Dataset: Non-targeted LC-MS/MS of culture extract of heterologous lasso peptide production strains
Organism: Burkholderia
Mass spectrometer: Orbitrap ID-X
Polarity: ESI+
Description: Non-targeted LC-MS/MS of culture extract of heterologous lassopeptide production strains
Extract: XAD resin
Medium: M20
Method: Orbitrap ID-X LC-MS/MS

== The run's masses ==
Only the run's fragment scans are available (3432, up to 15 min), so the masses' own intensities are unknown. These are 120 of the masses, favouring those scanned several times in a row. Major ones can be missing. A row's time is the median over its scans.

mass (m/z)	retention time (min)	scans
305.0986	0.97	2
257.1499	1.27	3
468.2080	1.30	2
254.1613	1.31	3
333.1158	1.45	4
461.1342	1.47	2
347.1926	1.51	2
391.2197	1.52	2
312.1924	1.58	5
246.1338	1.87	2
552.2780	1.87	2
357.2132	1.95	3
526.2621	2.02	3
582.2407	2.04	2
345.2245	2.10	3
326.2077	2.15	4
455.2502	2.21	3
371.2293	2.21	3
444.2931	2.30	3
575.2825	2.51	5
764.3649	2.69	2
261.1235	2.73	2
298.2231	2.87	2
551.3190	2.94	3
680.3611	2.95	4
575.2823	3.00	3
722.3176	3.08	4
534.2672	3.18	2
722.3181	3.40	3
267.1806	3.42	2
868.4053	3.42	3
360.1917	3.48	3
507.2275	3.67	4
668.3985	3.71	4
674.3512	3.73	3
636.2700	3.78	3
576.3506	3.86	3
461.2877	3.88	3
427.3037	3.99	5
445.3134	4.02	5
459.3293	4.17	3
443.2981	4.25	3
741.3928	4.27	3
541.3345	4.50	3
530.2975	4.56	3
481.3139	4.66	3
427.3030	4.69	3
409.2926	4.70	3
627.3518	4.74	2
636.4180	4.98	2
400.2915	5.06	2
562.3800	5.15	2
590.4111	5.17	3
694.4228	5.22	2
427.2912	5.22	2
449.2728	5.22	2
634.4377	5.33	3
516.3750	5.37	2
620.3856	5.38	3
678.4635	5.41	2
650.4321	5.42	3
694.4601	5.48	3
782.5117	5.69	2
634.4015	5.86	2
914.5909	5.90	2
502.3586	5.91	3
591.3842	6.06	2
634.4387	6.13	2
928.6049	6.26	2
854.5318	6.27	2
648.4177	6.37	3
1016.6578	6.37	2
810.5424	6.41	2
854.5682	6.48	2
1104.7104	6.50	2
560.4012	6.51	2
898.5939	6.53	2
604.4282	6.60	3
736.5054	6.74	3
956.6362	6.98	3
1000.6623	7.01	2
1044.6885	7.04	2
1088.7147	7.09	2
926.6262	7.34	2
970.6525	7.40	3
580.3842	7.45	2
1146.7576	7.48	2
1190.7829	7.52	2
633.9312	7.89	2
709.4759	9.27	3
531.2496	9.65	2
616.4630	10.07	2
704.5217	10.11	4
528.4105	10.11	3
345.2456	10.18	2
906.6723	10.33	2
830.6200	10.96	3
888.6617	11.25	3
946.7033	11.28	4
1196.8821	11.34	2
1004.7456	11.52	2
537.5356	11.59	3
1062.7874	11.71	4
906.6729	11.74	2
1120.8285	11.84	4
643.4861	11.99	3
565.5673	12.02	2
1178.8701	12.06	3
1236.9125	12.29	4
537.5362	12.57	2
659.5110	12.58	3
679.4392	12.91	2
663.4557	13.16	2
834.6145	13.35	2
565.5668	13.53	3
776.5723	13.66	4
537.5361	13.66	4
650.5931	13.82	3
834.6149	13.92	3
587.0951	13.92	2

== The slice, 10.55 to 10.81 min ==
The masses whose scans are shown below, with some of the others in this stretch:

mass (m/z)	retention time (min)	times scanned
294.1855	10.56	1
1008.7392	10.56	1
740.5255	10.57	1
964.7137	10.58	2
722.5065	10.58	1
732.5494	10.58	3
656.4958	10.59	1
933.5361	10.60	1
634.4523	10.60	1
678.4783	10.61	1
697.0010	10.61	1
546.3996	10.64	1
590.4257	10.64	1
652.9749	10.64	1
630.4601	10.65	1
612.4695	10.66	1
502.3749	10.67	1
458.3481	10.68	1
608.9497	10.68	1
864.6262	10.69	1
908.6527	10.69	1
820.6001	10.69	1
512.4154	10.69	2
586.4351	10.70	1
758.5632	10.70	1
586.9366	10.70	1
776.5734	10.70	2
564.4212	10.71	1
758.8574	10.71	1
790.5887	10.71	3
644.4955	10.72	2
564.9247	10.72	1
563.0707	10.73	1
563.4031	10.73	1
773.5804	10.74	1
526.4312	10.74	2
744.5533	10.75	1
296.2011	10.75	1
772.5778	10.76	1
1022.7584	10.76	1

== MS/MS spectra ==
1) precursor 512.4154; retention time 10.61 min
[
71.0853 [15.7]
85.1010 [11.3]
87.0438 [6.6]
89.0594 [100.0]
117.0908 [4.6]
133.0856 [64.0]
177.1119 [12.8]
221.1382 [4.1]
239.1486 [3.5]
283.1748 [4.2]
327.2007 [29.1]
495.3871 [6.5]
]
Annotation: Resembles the [M+NH4]+ spectrum of Polidocanol (CCCCCCCCCCCCOCCOCCOCCOCCOCCOCCOCCOCCOCCO, m/z 600.4681); the precursor differs by -C4H8O2. Likely C26H54O8, observed as [M+NH4]+. Treat the relationship as a lead only.
Annotated peaks: 71.0853: C5H11+; 85.1010: C6H13+; 87.0438: C4H7O2+; 89.0594: C4H9O2+; 117.0908: C6H13O2+; 177.1119: C8H17O4+; 221.1382: C10H21O5+; 239.1486: C10H23O6+; 283.1748: C12H27O7+; 327.2007: C14H31O8+ (loss of C12H27N); 495.3871: C26H55O8+ (loss of NH3)

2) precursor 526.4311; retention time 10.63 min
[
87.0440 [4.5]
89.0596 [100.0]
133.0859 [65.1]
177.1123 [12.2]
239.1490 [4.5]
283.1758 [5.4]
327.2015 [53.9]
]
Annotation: Likely formula C27H56O8 ([M+NH4]+, ion C27H60NO8+). Class: Organooxygen compounds.
Structure candidates for C27H56O8 [M+NH4]+, most likely first: 19% CCCCCCCCCCCCCOCCOCCOCCOCCOCCOCCOCCO; 10% CCCCCCCCCCCC(C)OCCOCCOCCOCCOCCOCCOCCO (in silico); 71% not listed
Annotated peaks: 87.0440: C4H7O2+; 239.1490: C10H23O6+; 283.1758: C12H27O7+; 327.2015: C14H31O8+ (loss of C13H29N)

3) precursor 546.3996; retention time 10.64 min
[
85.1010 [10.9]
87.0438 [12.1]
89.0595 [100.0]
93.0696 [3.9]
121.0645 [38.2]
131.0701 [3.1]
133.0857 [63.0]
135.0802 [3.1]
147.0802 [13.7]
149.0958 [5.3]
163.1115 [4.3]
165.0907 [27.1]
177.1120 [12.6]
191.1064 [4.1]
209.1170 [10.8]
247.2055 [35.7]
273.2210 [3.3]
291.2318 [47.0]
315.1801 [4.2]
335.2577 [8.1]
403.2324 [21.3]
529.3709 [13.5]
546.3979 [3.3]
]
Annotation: [M+NH4]+ of C29H52O8; a weak lead is CCCCCCCCCc1ccc(OCCOCCOCCOCCOCCOCCOCCO)cc1 or something close to it. Class: Benzene and substituted derivatives.
Structure candidates for C29H52O8 [M+NH4]+, most likely first: 22% CCCCCCCCCc1ccc(OCCOCCOCCOCCOCCOCCOCCO)cc1; 18% CCCCCCC(C)(C)c1ccc(OCCOCCOCCOCCOCCOCCOCCO)cc1; 60% not listed
Annotated peaks: 85.1010: C6H13+; 87.0438: C4H7O2+; 121.0645: C8H9O+; 147.0802: C10H11O+; 149.0958: C10H13O+; 163.1115: C11H15O+; 165.0907: C10H13O2+; 191.1064: C12H15O2+; 209.1170: C12H17O3+; 247.2055: C17H27O+; 291.2318: C19H31O2+; 315.1801: C16H27O6+; 403.2324: C20H35O8+ (loss of C9H21N); 529.3709: C29H53O8+ (loss of NH3); 546.3979: C29H56NO8+ precursor

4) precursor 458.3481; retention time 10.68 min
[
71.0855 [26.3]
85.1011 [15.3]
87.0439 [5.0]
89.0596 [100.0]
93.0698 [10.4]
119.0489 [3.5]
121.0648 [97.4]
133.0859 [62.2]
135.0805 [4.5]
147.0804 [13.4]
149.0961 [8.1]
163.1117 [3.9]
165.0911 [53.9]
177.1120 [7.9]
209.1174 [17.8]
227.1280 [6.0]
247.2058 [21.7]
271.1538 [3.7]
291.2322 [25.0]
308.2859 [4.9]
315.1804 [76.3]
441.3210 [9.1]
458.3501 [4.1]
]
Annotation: Likely formula C25H44O6 ([M+NH4]+, ion C25H48NO6+).
Structure candidates for C25H44O6 [M+NH4]+, most likely first: 28% CCCCCCC(C)(C)c1ccc(OCCOCCOCCOCCOCCO)cc1; 14% CCCCCCCCCc1ccc(OCCOCCOCCOCCOCCO)cc1; 58% not listed
Annotated peaks: 71.0855: C5H11+; 85.1011: C6H13+; 87.0439: C4H7O2+; 93.0698: C7H9+; 121.0648: C8H9O+; 135.0805: C9H11O+; 147.0804: C10H11O+; 149.0961: C10H13O+; 165.0911: C10H13O2+; 209.1174: C12H17O3+; 227.1280: C12H19O4+; 247.2058: C17H27O+; 315.1804: C16H27O6+ (loss of C9H21N); 441.3210: C25H45O6+ (loss of NH3); 458.3501: C25H48NO6+ precursor

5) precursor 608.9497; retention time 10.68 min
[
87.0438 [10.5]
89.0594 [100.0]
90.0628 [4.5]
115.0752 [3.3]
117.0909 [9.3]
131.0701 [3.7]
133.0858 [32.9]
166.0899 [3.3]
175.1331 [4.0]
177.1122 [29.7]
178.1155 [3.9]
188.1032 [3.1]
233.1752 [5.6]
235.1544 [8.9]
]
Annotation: Fragments with one fitting formula: 117.0909 C6H13O2+, 89.0594 C4H9O2+, 87.0438 C4H7O2+. Possible markers: 89.0594 (polyethylene glycol unit).

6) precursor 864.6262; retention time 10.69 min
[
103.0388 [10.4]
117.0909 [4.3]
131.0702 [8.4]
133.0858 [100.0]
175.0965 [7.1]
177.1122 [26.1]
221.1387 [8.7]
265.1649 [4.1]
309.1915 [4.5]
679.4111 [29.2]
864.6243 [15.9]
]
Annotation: Likely formula C42H86O16 ([M+NH4]+, ion C42H90NO16+).
Structure candidates for C42H86O16 [M+NH4]+, most likely first: 50% CCCCCCCCCCCCOCCOCCOCCOCCOCCOCCOCCOCCOCCOCCOCCOCCOCCOCCOCCO; 50% not listed
Annotated peaks: 103.0388: C4H7O3+; 117.0909: C6H13O2+; 131.0702: C6H11O3+; 175.0965: C8H15O4+; 177.1122: C8H17O4+; 221.1387: C10H21O5+; 265.1649: C12H25O6+; 309.1915: C14H29O7+; 679.4111: C30H63O16+ (loss of C12H27N); 864.6243: C42H90NO16+ precursor

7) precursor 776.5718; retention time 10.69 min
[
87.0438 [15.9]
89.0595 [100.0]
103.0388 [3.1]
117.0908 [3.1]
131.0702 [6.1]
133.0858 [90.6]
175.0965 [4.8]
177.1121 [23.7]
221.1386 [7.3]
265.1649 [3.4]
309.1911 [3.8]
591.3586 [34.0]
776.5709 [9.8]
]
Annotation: Best ion formula, uncertain: C38H82NO14+. Class: Organooxygen compounds.
Structure candidates for C38H78O14 [M+NH4]+, most likely first: 42% CCCCCCCCCCCCOCCOCCOCCOCCOCCOCCOCCOCCOCCOCCOCCOCCOCCO; 58% not listed
Annotated peaks: 87.0438: C4H7O2+; 89.0595: C4H9O2+; 131.0702: C6H11O3+; 175.0965: C8H15O4+; 177.1121: C8H17O4+; 221.1386: C10H21O5+; 591.3586: C26H55O14+ (loss of C12H27N); 776.5709: C38H82NO14+ precursor

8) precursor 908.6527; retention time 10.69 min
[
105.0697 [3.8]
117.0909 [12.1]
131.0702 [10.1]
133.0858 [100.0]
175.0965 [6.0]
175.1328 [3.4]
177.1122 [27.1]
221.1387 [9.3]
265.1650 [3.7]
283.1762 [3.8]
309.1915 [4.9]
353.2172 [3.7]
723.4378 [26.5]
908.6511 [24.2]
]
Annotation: Best ion formula, uncertain: C44H94NO17+.
Structure candidates for C44H90O17 [M+NH4]+, most likely first: 49% CCCCCCCCCCCCOCCOCCOCCOCCOCCOCCOCCOCCOCCOCCOCCOCCOCCOCCOCCOCCO; 51% not listed
Annotated peaks: 117.0909: C6H13O2+; 131.0702: C6H11O3+; 175.0965: C8H15O4+; 177.1122: C8H17O4+; 221.1387: C10H21O5+; 309.1915: C14H29O7+; 723.4378: C32H67O17+ (loss of C12H27N); 908.6511: C44H94NO17+ precursor

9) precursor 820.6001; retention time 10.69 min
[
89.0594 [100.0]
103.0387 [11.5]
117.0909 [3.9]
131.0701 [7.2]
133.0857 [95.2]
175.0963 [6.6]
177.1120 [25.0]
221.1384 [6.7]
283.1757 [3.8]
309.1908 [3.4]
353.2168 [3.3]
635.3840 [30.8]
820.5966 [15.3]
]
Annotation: Fragments with one fitting formula: 131.0701 C6H11O3+, 103.0387 C4H7O3+, 89.0594 C4H9O2+. Possible markers: 89.0594 (polyethylene glycol unit).

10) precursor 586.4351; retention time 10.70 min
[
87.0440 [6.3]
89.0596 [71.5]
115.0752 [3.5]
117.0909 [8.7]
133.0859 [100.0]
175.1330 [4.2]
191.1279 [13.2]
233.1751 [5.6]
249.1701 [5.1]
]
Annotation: Fragments with one fitting formula: 117.0909 C6H13O2+, 89.0596 C4H9O2+, 87.0440 C4H7O2+. Possible markers: 89.0596 (polyethylene glycol unit).

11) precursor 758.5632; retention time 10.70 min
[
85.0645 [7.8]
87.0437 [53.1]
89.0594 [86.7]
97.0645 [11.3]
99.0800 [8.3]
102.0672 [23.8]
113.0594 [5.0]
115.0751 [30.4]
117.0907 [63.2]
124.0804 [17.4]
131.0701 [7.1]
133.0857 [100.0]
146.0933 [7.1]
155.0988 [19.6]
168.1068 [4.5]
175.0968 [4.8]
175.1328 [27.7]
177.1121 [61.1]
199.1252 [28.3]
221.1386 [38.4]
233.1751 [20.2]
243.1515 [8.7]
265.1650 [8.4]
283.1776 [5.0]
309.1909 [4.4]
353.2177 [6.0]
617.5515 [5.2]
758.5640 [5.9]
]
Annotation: Fragments with one fitting formula: 131.0701 C6H11O3+, 89.0594 C4H9O2+, 87.0437 C4H7O2+. Possible markers: 89.0594 (polyethylene glycol unit).

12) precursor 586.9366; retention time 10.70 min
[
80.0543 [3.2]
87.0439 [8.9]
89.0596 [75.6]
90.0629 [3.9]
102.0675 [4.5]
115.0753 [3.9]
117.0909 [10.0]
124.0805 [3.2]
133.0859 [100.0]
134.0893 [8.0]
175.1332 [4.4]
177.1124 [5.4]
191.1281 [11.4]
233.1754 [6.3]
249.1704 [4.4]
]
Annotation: Fragments with one fitting formula: 117.0909 C6H13O2+, 89.0596 C4H9O2+, 87.0439 C4H7O2+. Possible markers: 89.0596 (polyethylene glycol unit).

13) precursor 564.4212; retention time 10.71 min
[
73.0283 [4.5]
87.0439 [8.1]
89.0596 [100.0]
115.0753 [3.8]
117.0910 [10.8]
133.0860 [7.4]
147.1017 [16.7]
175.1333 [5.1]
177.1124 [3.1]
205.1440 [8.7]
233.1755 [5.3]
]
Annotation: Candidate ion formulas, none certain: C28H58N3O8+ 0.11. Fragments with one fitting formula: 147.1017 C7H15O3+, 117.0910 C6H13O2+, 89.0596 C4H9O2+, 87.0439 C4H7O2+. Possible markers: 89.0596 (polyethylene glycol unit).

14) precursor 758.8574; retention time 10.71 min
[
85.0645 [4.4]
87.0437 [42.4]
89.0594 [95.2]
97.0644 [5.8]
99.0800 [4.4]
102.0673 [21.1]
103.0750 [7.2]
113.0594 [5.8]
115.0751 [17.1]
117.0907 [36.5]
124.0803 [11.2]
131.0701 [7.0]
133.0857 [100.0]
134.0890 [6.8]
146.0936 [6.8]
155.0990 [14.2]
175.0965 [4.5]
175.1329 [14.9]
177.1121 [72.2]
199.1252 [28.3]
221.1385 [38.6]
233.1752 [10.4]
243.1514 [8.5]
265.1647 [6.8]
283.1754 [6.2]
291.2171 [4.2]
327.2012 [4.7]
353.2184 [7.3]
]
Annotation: Fragments with one fitting formula: 131.0701 C6H11O3+, 89.0594 C4H9O2+, 87.0437 C4H7O2+. Possible markers: 89.0594 (polyethylene glycol unit).

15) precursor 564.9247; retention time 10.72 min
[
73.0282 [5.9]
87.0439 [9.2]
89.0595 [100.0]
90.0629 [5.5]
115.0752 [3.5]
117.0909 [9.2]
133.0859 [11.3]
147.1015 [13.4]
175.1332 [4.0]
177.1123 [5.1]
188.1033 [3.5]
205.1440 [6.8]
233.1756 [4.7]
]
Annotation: Fragments with one fitting formula: 147.1015 C7H15O3+, 117.0909 C6H13O2+, 89.0595 C4H9O2+, 87.0439 C4H7O2+, 73.0282 C3H5O2+. Possible markers: 89.0595 (polyethylene glycol unit).

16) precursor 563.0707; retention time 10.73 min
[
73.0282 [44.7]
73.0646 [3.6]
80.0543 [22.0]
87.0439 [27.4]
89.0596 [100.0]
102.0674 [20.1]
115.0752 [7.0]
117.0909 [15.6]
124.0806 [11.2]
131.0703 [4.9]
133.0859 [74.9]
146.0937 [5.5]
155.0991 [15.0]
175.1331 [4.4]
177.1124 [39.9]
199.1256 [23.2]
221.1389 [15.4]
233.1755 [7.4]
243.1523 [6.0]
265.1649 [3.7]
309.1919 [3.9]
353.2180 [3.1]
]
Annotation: Fragments with one fitting formula: 117.0909 C6H13O2+, 115.0752 C6H11O2+, 89.0596 C4H9O2+, 87.0439 C4H7O2+, 73.0282 C3H5O2+. Possible markers: 89.0596 (polyethylene glycol unit).

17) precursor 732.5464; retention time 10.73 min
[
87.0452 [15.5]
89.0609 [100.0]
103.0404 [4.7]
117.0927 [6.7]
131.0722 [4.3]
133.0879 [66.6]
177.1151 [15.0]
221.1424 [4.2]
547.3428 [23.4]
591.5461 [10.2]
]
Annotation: Best ion formula, uncertain: C36H78NO13+. This ion alone may not settle the call.

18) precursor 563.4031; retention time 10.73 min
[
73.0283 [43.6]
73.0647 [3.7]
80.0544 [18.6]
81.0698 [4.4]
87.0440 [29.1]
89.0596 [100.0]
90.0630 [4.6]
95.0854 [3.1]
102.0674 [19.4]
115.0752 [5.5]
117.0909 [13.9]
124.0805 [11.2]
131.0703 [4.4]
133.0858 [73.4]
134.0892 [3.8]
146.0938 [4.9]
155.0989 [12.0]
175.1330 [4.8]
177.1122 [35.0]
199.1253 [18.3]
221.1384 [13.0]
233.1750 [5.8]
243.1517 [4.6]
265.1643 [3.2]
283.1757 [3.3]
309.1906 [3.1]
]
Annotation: Fragments with one fitting formula: 117.0909 C6H13O2+, 115.0752 C6H11O2+, 89.0596 C4H9O2+, 87.0440 C4H7O2+, 73.0283 C3H5O2+. Possible markers: 89.0596 (polyethylene glycol unit).

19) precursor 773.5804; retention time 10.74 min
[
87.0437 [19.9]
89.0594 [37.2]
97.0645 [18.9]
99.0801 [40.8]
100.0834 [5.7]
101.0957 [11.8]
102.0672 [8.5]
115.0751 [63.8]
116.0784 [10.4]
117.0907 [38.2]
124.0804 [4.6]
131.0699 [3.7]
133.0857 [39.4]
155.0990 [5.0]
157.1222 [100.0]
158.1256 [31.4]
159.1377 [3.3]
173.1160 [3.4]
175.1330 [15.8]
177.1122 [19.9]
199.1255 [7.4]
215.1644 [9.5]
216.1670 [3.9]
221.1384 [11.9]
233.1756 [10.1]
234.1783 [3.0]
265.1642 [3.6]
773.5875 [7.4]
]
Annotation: Fragments with one fitting formula: 157.1222 C9H17O2+, 89.0594 C4H9O2+, 87.0437 C4H7O2+. Possible markers: 89.0594 (polyethylene glycol unit).

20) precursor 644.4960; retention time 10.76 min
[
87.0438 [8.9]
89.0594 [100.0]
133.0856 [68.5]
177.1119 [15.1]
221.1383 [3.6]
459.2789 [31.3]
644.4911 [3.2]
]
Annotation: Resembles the [M+NH4]+ spectrum of Polidocanol (CCCCCCCCCCCCOCCOCCOCCOCCOCCOCCOCCOCCOCCO, m/z 600.4681); the precursor differs by +C2H4O. Formula C32H66O11, [M+NH4]+. The link is tentative.
Annotated peaks: 87.0438: C4H7O2+; 89.0594: C4H9O2+; 177.1119: C8H17O4+; 221.1383: C10H21O5+; 459.2789: C20H43O11+ (loss of C12H27N); 644.4911: C32H70NO11+ precursor

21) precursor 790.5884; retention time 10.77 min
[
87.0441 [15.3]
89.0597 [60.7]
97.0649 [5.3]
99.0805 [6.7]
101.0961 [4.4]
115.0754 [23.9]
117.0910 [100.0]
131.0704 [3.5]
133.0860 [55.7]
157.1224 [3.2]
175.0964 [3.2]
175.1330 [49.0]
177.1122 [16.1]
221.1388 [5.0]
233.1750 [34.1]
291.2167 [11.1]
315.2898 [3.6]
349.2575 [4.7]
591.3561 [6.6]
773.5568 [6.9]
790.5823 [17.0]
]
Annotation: Likely formula C39H80O14 ([M+NH4]+, ion C39H84NO14+). Class: Organooxygen compounds.
Structure candidates for C39H80O14 [M+NH4]+, most likely first: 63% CC(O)COC(C)COC(C)COC(C)COC(C)COC(C)COC(C)COC(C)COC(C)COC(C)COC(C)COC(C)COC(C)CO; 37% not listed
Annotated peaks: 87.0441: C4H7O2+; 89.0597: C4H9O2+; 97.0649: C6H9O+; 99.0805: C6H11O+; 101.0961: C6H13O+; 115.0754: C6H11O2+; 117.0910: C6H13O2+; 175.1330: C9H19O3+; 177.1122: C8H17O4+; 221.1388: C10H21O5+; 233.1750: C12H25O4+; 291.2167: C15H31O5+; 349.2575: C18H37O6+; 591.3561: C26H55O14+ (loss of C13H29N); 790.5823: C39H84NO14+ precursor

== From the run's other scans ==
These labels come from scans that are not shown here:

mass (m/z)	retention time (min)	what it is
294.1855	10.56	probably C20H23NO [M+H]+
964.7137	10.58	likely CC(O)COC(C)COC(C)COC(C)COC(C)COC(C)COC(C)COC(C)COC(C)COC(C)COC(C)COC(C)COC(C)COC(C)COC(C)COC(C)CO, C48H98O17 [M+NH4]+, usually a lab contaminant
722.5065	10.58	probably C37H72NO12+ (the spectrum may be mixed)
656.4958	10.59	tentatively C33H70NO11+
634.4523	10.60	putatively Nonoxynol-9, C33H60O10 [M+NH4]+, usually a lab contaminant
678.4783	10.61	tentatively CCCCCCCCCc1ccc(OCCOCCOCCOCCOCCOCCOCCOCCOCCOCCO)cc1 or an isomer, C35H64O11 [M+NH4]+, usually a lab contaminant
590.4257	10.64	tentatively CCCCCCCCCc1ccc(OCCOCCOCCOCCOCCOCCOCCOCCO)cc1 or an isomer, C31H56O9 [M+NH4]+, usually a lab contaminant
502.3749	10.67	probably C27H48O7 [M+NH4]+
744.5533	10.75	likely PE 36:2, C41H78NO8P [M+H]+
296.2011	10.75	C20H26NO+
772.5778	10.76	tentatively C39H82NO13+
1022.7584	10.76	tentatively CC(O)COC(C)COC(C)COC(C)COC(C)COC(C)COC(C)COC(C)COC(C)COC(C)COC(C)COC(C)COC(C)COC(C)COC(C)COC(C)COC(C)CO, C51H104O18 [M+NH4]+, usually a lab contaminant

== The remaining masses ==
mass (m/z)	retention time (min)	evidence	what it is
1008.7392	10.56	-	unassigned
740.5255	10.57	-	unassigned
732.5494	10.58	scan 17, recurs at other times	tentatively C36H78NO13+ (perhaps background, or a peak's tail)
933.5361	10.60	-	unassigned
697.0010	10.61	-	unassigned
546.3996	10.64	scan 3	tentatively CCCCCCCCCc1ccc(OCCOCCOCCOCCOCCOCCOCCO)cc1 or an isomer, C29H52O8 [M+NH4]+, usually a lab contaminant
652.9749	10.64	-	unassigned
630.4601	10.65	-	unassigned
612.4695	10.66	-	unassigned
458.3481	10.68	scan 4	probably C25H44O6 [M+NH4]+
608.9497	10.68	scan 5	unassigned
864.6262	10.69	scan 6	probably C42H86O16 [M+NH4]+
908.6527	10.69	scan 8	tentatively C44H94NO17+
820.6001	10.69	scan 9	unassigned
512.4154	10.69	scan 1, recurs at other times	probably C26H54O8 [M+NH4]+ (perhaps background, or a peak's tail)
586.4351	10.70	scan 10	unassigned
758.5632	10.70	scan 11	unassigned
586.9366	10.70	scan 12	unassigned
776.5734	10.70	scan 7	tentatively C38H82NO14+
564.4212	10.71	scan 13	unassigned
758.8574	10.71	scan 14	unassigned
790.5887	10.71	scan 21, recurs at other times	probably C39H80O14 [M+NH4]+ (perhaps background, or a peak's tail)
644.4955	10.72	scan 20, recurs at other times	probably C32H66O11 [M+NH4]+ (perhaps background, or a peak's tail)
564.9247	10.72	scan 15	unassigned
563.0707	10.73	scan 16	unassigned
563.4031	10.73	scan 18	unassigned
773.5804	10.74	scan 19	unassigned
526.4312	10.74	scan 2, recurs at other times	probably C27H56O8 [M+NH4]+ (perhaps background, or a peak's tail)